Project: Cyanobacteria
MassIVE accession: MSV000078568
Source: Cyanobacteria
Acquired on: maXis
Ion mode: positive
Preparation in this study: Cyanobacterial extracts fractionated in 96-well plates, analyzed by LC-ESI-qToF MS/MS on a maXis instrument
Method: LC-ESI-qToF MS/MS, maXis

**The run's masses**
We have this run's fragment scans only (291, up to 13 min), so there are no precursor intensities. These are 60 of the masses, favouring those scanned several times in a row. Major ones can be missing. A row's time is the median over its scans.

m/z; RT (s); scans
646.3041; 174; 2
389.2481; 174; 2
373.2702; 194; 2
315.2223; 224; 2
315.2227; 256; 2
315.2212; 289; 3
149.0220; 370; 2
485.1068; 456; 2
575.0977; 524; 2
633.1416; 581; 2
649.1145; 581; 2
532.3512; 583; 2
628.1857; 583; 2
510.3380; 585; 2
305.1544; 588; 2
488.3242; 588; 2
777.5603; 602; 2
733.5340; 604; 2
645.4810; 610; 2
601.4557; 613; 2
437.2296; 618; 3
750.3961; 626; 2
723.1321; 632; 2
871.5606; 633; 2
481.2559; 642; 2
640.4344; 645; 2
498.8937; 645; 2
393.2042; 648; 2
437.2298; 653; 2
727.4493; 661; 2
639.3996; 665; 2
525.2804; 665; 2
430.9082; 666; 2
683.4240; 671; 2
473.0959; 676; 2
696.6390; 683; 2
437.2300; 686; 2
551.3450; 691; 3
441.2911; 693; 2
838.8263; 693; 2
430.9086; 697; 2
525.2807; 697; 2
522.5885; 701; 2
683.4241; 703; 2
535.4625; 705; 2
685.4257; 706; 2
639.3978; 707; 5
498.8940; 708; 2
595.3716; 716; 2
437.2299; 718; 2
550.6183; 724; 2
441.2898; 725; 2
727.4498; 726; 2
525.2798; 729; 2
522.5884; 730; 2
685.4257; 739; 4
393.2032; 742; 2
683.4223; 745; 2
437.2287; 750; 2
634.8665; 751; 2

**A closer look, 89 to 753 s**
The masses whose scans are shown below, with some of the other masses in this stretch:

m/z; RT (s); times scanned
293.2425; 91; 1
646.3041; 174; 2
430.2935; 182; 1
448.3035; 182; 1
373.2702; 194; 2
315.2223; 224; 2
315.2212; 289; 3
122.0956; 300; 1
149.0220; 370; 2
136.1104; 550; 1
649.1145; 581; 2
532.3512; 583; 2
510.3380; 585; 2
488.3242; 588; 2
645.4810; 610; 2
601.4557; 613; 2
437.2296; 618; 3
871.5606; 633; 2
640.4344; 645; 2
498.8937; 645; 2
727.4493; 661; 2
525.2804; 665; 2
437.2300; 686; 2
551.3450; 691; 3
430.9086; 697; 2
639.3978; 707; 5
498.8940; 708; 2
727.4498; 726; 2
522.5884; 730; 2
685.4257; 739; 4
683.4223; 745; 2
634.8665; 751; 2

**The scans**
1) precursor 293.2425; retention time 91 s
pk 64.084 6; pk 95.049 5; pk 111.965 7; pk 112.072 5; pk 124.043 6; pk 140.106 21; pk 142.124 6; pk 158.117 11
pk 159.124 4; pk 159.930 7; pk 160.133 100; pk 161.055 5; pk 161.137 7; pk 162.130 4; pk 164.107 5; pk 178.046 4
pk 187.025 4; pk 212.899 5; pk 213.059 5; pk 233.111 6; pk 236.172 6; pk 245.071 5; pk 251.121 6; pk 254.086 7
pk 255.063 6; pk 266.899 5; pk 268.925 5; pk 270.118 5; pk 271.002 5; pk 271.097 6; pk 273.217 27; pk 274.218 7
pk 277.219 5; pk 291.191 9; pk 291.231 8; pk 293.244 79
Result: [M+H]+ of C14H32N2O4; best candidate, uncertain: Edetol, CC(O)CN(CCN(CC(C)O)CC(C)O)CC(C)O. Estimated probability 0.56.
Candidates for C14H32N2O4 [M+H]+, with the chance of each:
  Edetol, CC(O)CN(CCN(CC(C)O)CC(C)O)CC(C)O: 0.56
  OCCCN(CCCO)CCN(CCCO)CCCO: 0.17
  not listed: 0.27
Assigned peaks:
  95.049 = C6H7O+
  140.106 = C8H14NO+
  158.117 = C8H16NO2+
  160.133 = C8H18NO2+
  293.244 = C14H33N2O4+ precursor

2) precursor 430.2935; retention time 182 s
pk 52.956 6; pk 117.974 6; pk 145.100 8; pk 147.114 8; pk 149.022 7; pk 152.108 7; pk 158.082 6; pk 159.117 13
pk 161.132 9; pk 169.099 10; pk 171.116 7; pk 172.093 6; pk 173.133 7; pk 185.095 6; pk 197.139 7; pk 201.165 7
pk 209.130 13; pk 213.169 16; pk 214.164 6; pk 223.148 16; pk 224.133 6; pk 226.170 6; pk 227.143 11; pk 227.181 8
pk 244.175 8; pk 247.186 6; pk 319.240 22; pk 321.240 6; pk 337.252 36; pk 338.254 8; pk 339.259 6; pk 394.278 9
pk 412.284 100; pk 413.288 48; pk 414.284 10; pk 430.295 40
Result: The ion is C26H40NO4+. Estimated probability 0.90.
Assigned peaks:
  145.100 = C11H13+
  149.022 = C8H5O3+
  152.108 = C9H14NO+
  158.082 = C7H12NO3+
  159.117 = C12H15+
  161.132 = C12H17+
  171.116 = C13H15+
  173.133 = C13H17+
  185.095 = C13H13O+
  201.165 = C15H21+
  209.130 = C16H17+
  223.148 = C17H19+
  227.143 = C16H19O+
  227.181 = C17H23+
  319.240 = C24H31+
  321.240 = C20H33O3+
  337.252 = C24H33O+ loss of C2H7NO3
  394.278 = C26H36NO2+ loss of 2 H2O
  412.284 = C26H38NO3+ loss of H2O
  430.295 = C26H40NO4+ precursor

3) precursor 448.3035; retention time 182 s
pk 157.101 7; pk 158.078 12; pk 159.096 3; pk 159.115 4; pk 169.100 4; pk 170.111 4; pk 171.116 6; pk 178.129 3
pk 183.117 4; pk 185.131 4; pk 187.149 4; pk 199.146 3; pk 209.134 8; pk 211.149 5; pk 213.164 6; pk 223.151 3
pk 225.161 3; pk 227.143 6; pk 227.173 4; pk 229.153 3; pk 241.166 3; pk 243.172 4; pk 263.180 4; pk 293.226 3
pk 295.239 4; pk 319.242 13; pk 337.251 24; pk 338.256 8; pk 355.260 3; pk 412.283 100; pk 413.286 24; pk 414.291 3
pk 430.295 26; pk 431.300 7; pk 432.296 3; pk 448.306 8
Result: [M+H-H2O]+ of C26H43NO6; best candidate, uncertain: glycocholic acid, CC(CCC(=O)NCC(=O)O)C1CCC2C3C(O)CC4CC(O)CCC4(C)C3CC(O)C12C. Estimated probability 0.62. Likely class: Steroids and steroid derivatives.
Candidates, with the chance of each:
  glycocholic acid, CC(CCC(=O)NCC(=O)O)C1CCC2C3C(O)CC4CC(O)CCC4(C)C3CC(O)C12C as [M+H-H2O]+: 0.62
  7-oxo-glycolithocholate, CC(CCC(=O)NCC(=O)O)C1CCC2C3C(=O)CC4CC(O)CCC4(C)C3CCC12C as [M+H]+: 0.07
  not listed: 0.31
Assigned peaks:
  157.101 = C12H13+
  159.115 = C12H15+
  171.116 = C13H15+
  183.117 = C14H15+
  185.131 = C14H17+
  187.149 = C14H19+
  209.134 = C16H17+
  211.149 = C16H19+
  213.164 = C16H21+
  227.143 = C16H19O+
  295.239 = C22H31+
  319.242 = C24H31+
  337.251 = C24H33O+
  412.283 = C26H38NO3+ loss of 2 H2O
  430.295 = C26H40NO4+ loss of H2O
  448.306 = C26H42NO5+ precursor

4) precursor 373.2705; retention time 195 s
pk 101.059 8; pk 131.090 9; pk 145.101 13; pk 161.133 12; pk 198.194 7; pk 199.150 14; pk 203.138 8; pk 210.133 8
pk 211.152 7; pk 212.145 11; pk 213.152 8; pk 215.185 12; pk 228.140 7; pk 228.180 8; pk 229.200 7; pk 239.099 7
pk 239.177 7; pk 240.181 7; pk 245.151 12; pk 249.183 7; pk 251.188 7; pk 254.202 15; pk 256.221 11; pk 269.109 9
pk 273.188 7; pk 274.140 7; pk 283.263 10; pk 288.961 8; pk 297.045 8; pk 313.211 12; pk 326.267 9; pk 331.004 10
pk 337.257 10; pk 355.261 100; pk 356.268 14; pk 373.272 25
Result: Best ion formula, uncertain: C24H37O3+. Estimated probability 0.64.
Assigned peaks:
  101.059 = C5H9O2+
  145.101 = C11H13+
  161.133 = C12H17+
  199.150 = C15H19+
  239.177 = C18H23+
  245.151 = C16H21O2+
  249.183 = C16H25O2+
  273.188 = C18H25O2+
  355.261 = C24H35O2+ loss of H2O
  373.272 = C24H37O3+ precursor

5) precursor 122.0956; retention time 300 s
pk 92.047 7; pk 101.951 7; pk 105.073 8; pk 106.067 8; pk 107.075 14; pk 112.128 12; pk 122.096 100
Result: C8H12N+; most likely C8H11N as [M+H]+. No structure assigned.

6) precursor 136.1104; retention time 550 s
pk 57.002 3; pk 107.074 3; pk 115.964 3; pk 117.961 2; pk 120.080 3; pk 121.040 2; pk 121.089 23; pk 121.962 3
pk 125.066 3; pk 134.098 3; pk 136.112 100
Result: The ion is C9H14N+. Estimated probability 0.92.
Assigned peaks:
  120.080 = C8H10N+ loss of CH4
  136.112 = C9H14N+ precursor

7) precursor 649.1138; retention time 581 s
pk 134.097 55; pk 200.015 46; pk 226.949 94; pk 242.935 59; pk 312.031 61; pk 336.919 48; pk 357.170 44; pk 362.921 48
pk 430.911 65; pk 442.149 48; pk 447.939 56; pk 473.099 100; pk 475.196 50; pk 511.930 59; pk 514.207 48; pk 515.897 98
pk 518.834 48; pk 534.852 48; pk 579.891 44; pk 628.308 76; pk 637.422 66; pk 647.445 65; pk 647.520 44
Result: Best ion formula, uncertain: C27H30KO16+. This ion alone may not settle the call.

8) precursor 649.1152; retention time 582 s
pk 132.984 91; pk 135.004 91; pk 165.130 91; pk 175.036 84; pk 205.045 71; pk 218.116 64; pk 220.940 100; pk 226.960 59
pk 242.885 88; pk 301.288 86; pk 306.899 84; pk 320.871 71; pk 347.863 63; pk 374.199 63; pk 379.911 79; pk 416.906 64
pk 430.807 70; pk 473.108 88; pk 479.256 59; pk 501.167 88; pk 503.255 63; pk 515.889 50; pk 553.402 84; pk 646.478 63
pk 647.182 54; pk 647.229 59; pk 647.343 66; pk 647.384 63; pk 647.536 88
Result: Best ion formula, uncertain: C27H30KO16+. This ion alone may not settle the call.

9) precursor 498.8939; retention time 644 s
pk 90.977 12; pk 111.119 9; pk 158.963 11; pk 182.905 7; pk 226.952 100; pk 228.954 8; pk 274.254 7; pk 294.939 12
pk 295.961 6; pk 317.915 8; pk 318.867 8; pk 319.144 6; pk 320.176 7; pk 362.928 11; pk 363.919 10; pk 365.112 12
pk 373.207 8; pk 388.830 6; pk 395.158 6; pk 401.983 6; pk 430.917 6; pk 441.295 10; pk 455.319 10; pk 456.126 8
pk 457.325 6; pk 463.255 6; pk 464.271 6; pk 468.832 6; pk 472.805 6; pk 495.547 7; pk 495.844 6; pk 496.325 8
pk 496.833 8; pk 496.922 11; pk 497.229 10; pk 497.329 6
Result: Likely inorganic or metal-containing ion. This scan alone may not settle the call. Estimated probability 0.76.

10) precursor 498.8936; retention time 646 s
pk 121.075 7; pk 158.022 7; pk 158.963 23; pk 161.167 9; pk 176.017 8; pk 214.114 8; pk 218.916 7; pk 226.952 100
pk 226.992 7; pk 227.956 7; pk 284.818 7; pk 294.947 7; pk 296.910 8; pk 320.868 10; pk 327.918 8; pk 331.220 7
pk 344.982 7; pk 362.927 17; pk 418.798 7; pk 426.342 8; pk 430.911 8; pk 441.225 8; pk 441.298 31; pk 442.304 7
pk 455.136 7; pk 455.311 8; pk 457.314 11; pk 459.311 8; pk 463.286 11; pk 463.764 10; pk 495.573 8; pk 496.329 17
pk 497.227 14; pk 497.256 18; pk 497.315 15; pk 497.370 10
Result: Likely inorganic or metal-containing ion. This scan alone may not settle the call. Estimated probability 0.60.

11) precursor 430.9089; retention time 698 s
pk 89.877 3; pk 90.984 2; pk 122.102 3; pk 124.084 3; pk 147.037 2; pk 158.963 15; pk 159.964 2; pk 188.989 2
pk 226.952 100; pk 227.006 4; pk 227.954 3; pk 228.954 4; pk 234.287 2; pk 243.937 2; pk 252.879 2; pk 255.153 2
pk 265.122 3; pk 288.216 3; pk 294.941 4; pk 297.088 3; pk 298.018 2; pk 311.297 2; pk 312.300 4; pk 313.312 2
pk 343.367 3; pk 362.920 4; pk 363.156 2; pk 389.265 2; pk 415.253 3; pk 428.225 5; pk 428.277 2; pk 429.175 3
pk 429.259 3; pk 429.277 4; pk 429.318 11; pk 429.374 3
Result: Likely inorganic or metal-containing ion. Estimated probability 0.80.

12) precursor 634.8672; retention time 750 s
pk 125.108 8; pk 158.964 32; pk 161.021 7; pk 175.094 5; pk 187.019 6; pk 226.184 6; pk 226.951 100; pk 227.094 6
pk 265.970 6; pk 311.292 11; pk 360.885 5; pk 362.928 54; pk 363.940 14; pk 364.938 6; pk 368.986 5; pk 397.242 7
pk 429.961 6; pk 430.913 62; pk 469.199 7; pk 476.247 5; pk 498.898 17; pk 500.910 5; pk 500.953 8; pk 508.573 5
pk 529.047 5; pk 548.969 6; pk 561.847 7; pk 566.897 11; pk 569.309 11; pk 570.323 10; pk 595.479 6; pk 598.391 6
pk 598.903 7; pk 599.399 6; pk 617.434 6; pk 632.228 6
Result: Likely inorganic or metal-containing ion. This scan alone may not settle the call. Estimated probability 0.78.

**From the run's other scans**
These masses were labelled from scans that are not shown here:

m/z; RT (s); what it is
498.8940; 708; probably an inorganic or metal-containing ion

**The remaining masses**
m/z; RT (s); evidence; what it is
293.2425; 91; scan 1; tentatively Edetol, C14H32N2O4 [M+H]+, usually a lab contaminant
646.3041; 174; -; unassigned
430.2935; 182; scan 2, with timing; probably [M+H-2H2O]+ of the molecule that gives 448.3035 (tentatively glycocholic acid)
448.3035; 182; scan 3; tentatively glycocholic acid, C26H43NO6 [M+H-H2O]+
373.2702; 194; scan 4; tentatively C24H37O3+
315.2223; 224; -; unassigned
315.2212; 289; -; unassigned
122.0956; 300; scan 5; probably C8H11N [M+H]+
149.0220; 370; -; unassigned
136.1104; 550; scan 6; C9H14N+
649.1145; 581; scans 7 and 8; tentatively C27H30KO16+
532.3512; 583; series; probably an ethoxylated polymer, in a series with steps of C2H4O
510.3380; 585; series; probably an ethoxylated polymer, in a series with steps of C2H4O
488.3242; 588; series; probably an ethoxylated polymer, in a series with steps of C2H4O
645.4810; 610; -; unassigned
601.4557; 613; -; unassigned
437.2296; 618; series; probably an ethoxylated polymer, in a series with steps of C2H4O
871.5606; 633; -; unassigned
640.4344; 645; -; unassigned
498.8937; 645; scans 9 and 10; probably an inorganic or metal-containing ion
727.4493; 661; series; probably an ethoxylated polymer, in a series with steps of C2H4O
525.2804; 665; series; probably an ethoxylated polymer, in a series with steps of C2H4O
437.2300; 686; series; probably an ethoxylated polymer, in a series with steps of C2H4O
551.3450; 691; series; probably an ethoxylated polymer, in a series with steps of C2H4O
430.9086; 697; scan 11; probably an inorganic or metal-containing ion
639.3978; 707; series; probably an ethoxylated polymer, in a series with steps of C2H4O
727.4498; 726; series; probably an ethoxylated polymer, in a series with steps of C2H4O
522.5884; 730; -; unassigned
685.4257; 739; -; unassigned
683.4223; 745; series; probably an ethoxylated polymer, in a series with steps of C2H4O
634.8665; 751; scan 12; probably an inorganic or metal-containing ion

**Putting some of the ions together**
- At 182 s, 2 masses probably come from one molecule, tentatively glycocholic acid (C26H43NO6): 448.3035 [M+H-H2O]+ and 430.2935 [M+H-2H2O]+.